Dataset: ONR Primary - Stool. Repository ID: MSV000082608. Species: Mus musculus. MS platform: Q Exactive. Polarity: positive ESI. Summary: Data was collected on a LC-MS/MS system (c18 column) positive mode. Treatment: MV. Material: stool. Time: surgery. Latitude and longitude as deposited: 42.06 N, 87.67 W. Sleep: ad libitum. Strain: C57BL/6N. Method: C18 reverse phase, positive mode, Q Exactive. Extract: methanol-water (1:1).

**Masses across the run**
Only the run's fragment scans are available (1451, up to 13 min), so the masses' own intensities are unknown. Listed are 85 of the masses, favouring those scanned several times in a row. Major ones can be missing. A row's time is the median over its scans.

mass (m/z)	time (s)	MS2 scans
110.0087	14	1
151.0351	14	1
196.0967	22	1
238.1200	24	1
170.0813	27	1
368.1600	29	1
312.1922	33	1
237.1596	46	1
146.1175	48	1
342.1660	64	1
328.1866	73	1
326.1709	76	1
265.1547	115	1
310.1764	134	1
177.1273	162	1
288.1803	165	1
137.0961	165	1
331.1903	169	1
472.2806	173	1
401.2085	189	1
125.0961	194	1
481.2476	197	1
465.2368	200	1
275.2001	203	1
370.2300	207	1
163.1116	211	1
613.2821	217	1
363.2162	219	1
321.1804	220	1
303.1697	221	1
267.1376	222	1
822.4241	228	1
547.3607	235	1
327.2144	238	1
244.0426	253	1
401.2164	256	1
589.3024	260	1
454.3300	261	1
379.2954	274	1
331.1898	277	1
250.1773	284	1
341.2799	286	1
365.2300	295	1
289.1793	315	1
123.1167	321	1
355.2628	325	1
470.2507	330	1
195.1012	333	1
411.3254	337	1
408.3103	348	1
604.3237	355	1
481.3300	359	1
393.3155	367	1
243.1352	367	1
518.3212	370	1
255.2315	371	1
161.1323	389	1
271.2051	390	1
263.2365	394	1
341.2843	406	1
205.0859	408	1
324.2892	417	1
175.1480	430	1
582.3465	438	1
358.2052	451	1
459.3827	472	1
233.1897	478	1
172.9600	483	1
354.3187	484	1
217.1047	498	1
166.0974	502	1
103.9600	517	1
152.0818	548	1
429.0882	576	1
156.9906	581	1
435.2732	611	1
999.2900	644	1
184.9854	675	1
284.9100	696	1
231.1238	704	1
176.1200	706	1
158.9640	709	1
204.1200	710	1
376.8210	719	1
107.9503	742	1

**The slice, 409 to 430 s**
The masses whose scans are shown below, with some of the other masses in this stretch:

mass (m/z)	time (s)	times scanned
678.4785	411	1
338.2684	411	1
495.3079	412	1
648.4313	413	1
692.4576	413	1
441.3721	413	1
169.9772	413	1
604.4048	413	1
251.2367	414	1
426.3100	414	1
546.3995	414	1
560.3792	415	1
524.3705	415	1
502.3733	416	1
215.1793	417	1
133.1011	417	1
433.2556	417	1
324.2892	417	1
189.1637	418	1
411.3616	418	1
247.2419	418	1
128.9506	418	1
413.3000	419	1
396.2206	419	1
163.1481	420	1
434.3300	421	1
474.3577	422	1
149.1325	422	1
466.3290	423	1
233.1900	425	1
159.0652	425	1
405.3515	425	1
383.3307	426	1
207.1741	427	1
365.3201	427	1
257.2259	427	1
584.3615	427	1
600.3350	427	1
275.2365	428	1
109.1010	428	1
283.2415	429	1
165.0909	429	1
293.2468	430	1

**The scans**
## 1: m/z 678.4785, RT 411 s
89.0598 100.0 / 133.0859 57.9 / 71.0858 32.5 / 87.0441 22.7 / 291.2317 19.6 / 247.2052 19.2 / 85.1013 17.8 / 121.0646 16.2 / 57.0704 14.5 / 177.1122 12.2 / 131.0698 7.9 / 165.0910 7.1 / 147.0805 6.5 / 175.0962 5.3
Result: Ion C35H68NO11+, likely [M+NH4]+ of C35H64O11; structure open. Confidence 0.99.
Chance of each structure for C35H64O11 [M+NH4]+: CCCCCCCCCc1ccc(OCCOCCOCCOCCOCCOCCOCCOCCOCCOCCO)cc1 (29%); CCCCCCC(C)(C)c1ccc(OCCOCCOCCOCCOCCOCCOCCOCCOCCOCCO)cc1 (14%); CC(C)C(C)CC(C)(C)c1ccc(OCCOCCOCCOCCOCCOCCOCCOCCOCCOCCO)cc1 (6%); CC(C)CCCCCCc1ccc(OCCOCCOCCOCCOCCOCCOCCOCCOCCOCCO)cc1 (3%); none of these (48%)
Peak assignments: 291.2317 C19H31O2+; 247.2052 C17H27O+; 177.1122 C8H17O4+; 175.0962 C8H15O4+; 165.0910 C10H13O2+; 147.0805 C10H11O+; 133.0859 C6H13O3+; 131.0698 C6H11O3+; 121.0646 C8H9O+; 89.0598 C4H9O2+; 87.0441 C4H7O2+; 85.1013 C6H13+; 71.0858 C5H11+; 57.0704 C4H9+

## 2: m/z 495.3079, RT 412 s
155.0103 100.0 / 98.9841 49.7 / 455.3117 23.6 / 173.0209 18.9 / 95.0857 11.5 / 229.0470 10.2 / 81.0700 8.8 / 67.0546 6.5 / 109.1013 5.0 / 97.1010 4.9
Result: Ion C24H48O8P+, likely [M+H]+ of C24H47O8P; structure open. Confidence 0.99. Likely class: Glycerophospholipids.
Peak assignments: 229.0470 C6H14O7P+; 173.0209 C3H10O6P+; 155.0103 C3H8O5P+; 109.1013 C8H13+; 98.9841 H4O4P+; 97.1010 C7H13+; 95.0857 C7H11+; 81.0700 C6H9+; 67.0546 C5H7+

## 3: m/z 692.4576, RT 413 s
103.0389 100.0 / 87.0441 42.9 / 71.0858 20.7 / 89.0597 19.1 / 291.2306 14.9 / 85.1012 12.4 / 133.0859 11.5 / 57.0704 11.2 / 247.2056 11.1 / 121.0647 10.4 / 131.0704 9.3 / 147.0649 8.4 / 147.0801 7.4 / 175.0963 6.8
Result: [M+NH4]+ of C35H62O12; a weak lead is CCCCCCCCCc1ccc(OCCOCCOCCOCCOCCOCCOCCOCCOCCOCC(=O)O)cc1 or something close to it. Confidence 0.53.
Chance of each structure for C35H62O12 [M+NH4]+: CCCCCCCCCc1ccc(OCCOCCOCCOCCOCCOCCOCCOCCOCCOCC(=O)O)cc1 (42%); CCC(C)CCC(CC)c1ccc(OCCOCCOCCOCCOCCOCCOCCOCCOCCOCC(=O)O)cc1 (6%); none of these (52%)
Peak assignments: 291.2306 C19H31O2+; 247.2056 C17H27O+; 175.0963 C8H15O4+; 147.0801 C10H11O+; 147.0649 C6H11O4+; 133.0859 C6H13O3+; 131.0704 C6H11O3+; 121.0647 C8H9O+; 103.0389 C4H7O3+; 89.0597 C4H9O2+; 87.0441 C4H7O2+; 85.1012 C6H13+; 71.0858 C5H11+; 57.0704 C4H9+

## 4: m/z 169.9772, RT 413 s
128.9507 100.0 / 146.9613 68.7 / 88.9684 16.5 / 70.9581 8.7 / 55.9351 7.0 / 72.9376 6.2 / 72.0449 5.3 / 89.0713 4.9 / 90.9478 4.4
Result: Reads as inorganic or metal-containing ion. Confidence 0.80.

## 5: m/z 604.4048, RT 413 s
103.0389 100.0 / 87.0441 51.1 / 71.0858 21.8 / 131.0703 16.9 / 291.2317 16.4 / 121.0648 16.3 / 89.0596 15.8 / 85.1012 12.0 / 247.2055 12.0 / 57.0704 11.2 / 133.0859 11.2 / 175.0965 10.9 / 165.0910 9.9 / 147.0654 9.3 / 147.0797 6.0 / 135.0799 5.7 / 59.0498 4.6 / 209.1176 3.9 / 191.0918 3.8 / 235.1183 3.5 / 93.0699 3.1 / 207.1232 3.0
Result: [M+NH4]+ of C31H54O10; a weak lead is CCCCCCCCCc1ccc(OCCOCCOCCOCCOCCOCCOCCOCC(=O)O)cc1 or something close to it. Confidence 0.52. Likely class: Phenol ethers.
Chance of each structure for C31H54O10 [M+NH4]+: CCCCCCCCCc1ccc(OCCOCCOCCOCCOCCOCCOCCOCC(=O)O)cc1 (39%); CCC(C)CCC(CC)c1ccc(OCCOCCOCCOCCOCCOCCOCCOCC(=O)O)cc1 (5%); CCCCCCC(C)(C)c1ccc(OCCOCCOCCOCCOCCOCCOCCOCC(=O)O)cc1 (in silico) (3%); none of these (53%)
Peak assignments: 291.2317 C19H31O2+; 247.2055 C17H27O+; 175.0965 C8H15O4+; 165.0910 C10H13O2+; 147.0797 C10H11O+; 147.0654 C6H11O4+; 135.0799 C9H11O+; 133.0859 C6H13O3+; 131.0703 C6H11O3+; 121.0648 C8H9O+; 103.0389 C4H7O3+; 89.0596 C4H9O2+; 87.0441 C4H7O2+; 85.1012 C6H13+; 71.0858 C5H11+; 59.0498 C3H7O+; 57.0704 C4H9+

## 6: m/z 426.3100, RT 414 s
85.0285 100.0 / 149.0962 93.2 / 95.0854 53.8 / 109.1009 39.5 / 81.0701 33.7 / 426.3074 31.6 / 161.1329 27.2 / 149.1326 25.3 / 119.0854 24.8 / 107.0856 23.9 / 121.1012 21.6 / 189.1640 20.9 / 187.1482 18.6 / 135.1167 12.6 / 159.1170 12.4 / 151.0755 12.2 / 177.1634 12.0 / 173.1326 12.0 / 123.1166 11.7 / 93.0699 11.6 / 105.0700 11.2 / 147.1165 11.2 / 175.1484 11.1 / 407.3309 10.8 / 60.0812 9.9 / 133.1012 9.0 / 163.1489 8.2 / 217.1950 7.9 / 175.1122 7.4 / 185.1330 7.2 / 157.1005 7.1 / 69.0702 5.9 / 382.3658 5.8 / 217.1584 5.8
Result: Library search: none. Candidate ion formulas, none certain: C26H40N3O2+ 0.14. By mass alone: 173.1326 C13H17+, 161.1329 C12H17+, 159.1170 C12H15+, 157.1005 C12H13+, 149.1326 C11H17+, 149.0962 C10H13O+, 147.1165 C11H15+, 135.1167 C10H15+, 133.1012 C10H13+, 123.1166 C9H15+, 121.1012 C9H13+, 119.0854 C9H11+, 109.1009 C8H13+, 107.0856 C8H11+, 105.0700 C8H9+, 95.0854 C7H11+, 93.0699 C7H9+, 85.0285 C4H5O2+, 81.0701 C6H9+, 69.0702 C5H9+, 60.0812 C3H10N+. Possible markers: 85.0285 (the acylcarnitine marker).

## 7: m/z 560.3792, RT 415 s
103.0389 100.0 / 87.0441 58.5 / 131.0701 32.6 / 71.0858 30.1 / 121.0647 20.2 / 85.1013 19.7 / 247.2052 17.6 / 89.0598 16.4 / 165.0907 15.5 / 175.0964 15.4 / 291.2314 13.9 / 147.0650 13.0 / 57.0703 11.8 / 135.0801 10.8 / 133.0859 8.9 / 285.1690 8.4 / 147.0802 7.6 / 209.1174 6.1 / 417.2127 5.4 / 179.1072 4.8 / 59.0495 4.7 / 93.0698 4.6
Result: [M+NH4]+ of C29H50O9; a weak lead is CCCCCCCCCc1ccc(OCCOCCOCCOCCOCCOCCOCC(=O)O)cc1 or something close to it. Confidence 0.52.
Chance of each structure for C29H50O9 [M+NH4]+: CCCCCCCCCc1ccc(OCCOCCOCCOCCOCCOCCOCC(=O)O)cc1 (36%); CCC(C)CCC(CC)c1ccc(OCCOCCOCCOCCOCCOCCOCC(=O)O)cc1 (8%); none of these (56%)
Peak assignments: 417.2127 C20H33O9+ (C9H21N lost); 291.2314 C19H31O2+; 285.1690 C15H25O5+; 247.2052 C17H27O+; 209.1174 C12H17O3+; 179.1072 C11H15O2+; 175.0964 C8H15O4+; 165.0907 C10H13O2+; 147.0802 C10H11O+; 147.0650 C6H11O4+; 135.0801 C9H11O+; 133.0859 C6H13O3+; 131.0701 C6H11O3+; 121.0647 C8H9O+; 103.0389 C4H7O3+; 93.0698 C7H9+; 89.0598 C4H9O2+; 87.0441 C4H7O2+; 85.1013 C6H13+; 71.0858 C5H11+; 59.0495 C3H7O+; 57.0703 C4H9+

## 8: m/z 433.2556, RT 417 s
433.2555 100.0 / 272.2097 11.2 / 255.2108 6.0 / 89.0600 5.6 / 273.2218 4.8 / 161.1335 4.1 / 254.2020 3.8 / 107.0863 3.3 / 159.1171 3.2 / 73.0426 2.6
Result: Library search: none. Formula: undetermined. By mass alone: 159.1171 C12H15+, 89.0600 C4H9O2+. Possible markers: 89.0600 (polyethylene glycol unit).

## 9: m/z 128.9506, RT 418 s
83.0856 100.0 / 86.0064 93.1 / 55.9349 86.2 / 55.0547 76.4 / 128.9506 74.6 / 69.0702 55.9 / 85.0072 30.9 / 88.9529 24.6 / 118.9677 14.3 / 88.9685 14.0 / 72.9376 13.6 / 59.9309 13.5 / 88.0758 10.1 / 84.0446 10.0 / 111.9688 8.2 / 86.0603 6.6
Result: Reads as inorganic or metal-containing ion. A better scan would help confirm this. Confidence 0.78.

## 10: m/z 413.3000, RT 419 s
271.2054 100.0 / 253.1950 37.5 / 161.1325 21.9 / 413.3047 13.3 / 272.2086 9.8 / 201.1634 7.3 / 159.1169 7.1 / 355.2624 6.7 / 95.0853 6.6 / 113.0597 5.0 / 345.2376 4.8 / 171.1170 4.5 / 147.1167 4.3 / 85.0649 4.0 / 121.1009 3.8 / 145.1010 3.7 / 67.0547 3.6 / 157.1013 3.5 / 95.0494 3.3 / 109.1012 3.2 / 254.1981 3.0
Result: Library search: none. Candidate ion formulas, none certain: C22H41N2O5+ 0.64. Top candidate: [M+H]+ of C22H40N2O5. Under C22H41N2O5+: peaks explained: 345.2376 C17H33N2O5+, 271.2054 C19H27O+, 253.1950 C19H25+, 201.1634 C15H21+, 171.1170 C13H15+, 161.1325 C12H17+, 159.1169 C12H15+, 147.1167 C11H15+, 113.0597 C6H9O2+, 95.0853 C7H11+, 85.0649 C5H9O+.

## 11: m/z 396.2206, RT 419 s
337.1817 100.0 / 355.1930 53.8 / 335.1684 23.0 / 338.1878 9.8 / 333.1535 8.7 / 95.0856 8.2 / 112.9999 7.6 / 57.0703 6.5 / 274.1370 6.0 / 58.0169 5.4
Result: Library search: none. Candidate ion formulas, none certain: C21H34NO4S+ 0.24. By mass alone: 95.0856 C7H11+, 57.0703 C4H9+.

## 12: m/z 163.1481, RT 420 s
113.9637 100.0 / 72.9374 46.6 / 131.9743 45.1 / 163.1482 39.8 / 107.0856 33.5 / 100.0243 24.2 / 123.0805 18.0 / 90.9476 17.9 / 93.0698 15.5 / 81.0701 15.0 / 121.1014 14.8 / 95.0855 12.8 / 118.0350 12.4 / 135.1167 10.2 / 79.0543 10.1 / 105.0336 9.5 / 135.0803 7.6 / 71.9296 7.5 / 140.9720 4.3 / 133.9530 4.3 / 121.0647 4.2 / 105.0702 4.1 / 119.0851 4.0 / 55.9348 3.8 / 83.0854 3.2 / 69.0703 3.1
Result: Ion formula C12H19+; adduct and structure open. A better scan would help confirm this.

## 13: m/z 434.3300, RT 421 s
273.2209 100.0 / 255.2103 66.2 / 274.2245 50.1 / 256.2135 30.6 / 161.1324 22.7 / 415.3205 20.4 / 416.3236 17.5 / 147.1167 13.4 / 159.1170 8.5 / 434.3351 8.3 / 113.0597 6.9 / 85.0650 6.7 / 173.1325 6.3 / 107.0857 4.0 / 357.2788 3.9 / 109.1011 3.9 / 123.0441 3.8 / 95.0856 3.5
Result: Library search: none. Formula: undetermined. By mass alone: 173.1325 C13H17+, 161.1324 C12H17+, 159.1170 C12H15+, 147.1167 C11H15+, 113.0597 C6H9O2+, 85.0650 C5H9O+.

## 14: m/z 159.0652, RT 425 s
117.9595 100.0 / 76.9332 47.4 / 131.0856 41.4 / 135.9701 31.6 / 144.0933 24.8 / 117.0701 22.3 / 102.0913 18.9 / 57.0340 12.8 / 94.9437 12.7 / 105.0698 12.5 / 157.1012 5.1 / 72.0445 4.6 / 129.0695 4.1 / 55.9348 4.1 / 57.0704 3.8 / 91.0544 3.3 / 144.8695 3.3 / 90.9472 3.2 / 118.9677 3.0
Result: Reads as inorganic or metal-containing ion. A better scan would help confirm this. Confidence 0.78.

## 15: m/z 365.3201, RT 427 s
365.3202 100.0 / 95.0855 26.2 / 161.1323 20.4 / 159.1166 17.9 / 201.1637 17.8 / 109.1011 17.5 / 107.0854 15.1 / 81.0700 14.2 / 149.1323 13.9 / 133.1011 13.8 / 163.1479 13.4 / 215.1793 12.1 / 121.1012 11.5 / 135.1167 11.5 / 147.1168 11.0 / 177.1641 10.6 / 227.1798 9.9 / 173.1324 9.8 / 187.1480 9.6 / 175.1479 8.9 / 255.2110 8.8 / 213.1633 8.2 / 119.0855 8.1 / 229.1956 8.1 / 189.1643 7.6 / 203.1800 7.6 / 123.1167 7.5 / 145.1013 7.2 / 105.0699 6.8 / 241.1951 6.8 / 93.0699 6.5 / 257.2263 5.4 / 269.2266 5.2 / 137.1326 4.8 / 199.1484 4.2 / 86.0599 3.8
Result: Best ion formula, uncertain: C27H41+. Confidence 0.88.
Peak assignments: 365.3202 C27H41+ precursor; 269.2266 C20H29+ (C7H12 lost); 257.2263 C19H29+ (C8H12 lost); 255.2110 C19H27+ (C8H14 lost); 241.1951 C18H25+ (C9H16 lost); 229.1956 C17H25+ (C10H16 lost); 227.1798 C17H23+ (C10H18 lost); 215.1793 C16H23+ (C11H18 lost); 213.1633 C16H21+ (C11H20 lost); 203.1800 C15H23+ (C12H18 lost); 201.1637 C15H21+ (C12H20 lost); 199.1484 C15H19+ (C12H22 lost); 189.1643 C14H21+ (C13H20 lost); 187.1480 C14H19+ (C13H22 lost); 177.1641 C13H21+ (C14H20 lost); 175.1479 C13H19+ (C14H22 lost); 173.1324 C13H17+ (C14H24 lost); 163.1479 C12H19+; 161.1323 C12H17+; 159.1166 C12H15+; 149.1323 C11H17+; 147.1168 C11H15+; 145.1013 C11H13+; 137.1326 C10H17+; 135.1167 C10H15+; 133.1011 C10H13+; 123.1167 C9H15+; 121.1012 C9H13+; 119.0855 C9H11+; 109.1011 C8H13+; 107.0854 C8H11+; 105.0699 C8H9+; 95.0855 C7H11+; 93.0699 C7H9+; 81.0700 C6H9+

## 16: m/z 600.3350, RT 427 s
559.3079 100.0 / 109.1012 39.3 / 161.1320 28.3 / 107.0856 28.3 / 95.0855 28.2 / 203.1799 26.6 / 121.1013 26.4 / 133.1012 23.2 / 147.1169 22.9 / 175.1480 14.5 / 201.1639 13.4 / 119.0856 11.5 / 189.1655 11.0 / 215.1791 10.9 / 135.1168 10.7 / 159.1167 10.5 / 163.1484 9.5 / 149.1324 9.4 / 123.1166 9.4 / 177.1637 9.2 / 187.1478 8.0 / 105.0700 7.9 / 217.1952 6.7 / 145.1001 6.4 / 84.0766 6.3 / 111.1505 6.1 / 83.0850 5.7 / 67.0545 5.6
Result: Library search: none. Formula: undetermined. By mass alone: 163.1484 C12H19+, 161.1320 C12H17+, 159.1167 C12H15+, 149.1324 C11H17+, 147.1169 C11H15+, 135.1168 C10H15+, 133.1012 C10H13+, 123.1166 C9H15+, 121.1013 C9H13+, 119.0856 C9H11+, 109.1012 C8H13+, 107.0856 C8H11+, 105.0700 C8H9+, 95.0855 C7H11+, 83.0850 C6H11+, 67.0545 C5H7+.

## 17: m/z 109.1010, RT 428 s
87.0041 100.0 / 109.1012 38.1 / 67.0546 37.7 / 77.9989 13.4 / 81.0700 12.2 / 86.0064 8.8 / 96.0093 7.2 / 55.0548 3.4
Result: Ion formula C8H13+; adduct and structure open. A better scan would help confirm this. Much of the strong signal is not assigned to this ion.

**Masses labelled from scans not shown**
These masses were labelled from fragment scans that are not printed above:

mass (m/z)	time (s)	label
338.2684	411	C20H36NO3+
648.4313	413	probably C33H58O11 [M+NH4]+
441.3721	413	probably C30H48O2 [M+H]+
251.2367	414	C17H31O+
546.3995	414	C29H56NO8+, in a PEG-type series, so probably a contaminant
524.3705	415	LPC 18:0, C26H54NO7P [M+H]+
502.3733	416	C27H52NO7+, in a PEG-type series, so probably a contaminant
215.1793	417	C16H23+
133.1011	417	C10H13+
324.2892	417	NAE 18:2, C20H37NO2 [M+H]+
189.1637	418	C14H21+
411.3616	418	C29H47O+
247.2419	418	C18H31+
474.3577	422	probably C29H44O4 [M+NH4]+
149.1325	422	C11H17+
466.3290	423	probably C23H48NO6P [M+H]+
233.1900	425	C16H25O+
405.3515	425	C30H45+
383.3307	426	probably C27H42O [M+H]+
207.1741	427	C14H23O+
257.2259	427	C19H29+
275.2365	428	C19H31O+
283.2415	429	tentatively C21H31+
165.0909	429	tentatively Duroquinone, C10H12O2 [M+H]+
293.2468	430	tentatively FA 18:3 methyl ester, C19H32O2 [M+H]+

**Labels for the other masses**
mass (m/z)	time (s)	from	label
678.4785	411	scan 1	probably C35H64O11 [M+NH4]+, in a PEG-type series, so probably a contaminant
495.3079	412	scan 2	probably C24H47O8P [M+H]+
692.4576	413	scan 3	tentatively CCCCCCCCCc1ccc(OCCOCCOCCOCCOCCOCCOCCOCCOCCOCC(=O)O)cc1 or an isomer, C35H62O12 [M+NH4]+, usually a lab contaminant
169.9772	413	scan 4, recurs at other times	probably an inorganic or metal-containing ion (perhaps background, or a peak's tail)
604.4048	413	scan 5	tentatively CCCCCCCCCc1ccc(OCCOCCOCCOCCOCCOCCOCCOCC(=O)O)cc1 or an isomer, C31H54O10 [M+NH4]+, usually a lab contaminant
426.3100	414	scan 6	unknown
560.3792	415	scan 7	tentatively CCCCCCCCCc1ccc(OCCOCCOCCOCCOCCOCCOCC(=O)O)cc1 or an isomer, C29H50O9 [M+NH4]+, usually a lab contaminant
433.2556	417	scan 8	unknown
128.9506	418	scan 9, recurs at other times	probably an inorganic or metal-containing ion (perhaps background, or a peak's tail)
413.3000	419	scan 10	unknown
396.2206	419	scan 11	unknown
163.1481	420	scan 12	probably C12H19+
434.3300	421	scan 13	unknown
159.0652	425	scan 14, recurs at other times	probably an inorganic or metal-containing ion (perhaps background, or a peak's tail)
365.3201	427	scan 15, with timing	probably [M+H-H2O]+ of the molecule that gives 383.3307 (C27H42O)
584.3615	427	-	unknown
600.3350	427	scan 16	unknown
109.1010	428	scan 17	probably C8H13+ (the spectrum may be mixed)

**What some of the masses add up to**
- At 426 s, 2 masses probably come from one molecule, C27H42O: 383.3307 [M+H]+ and 365.3201 [M+H-H2O]+.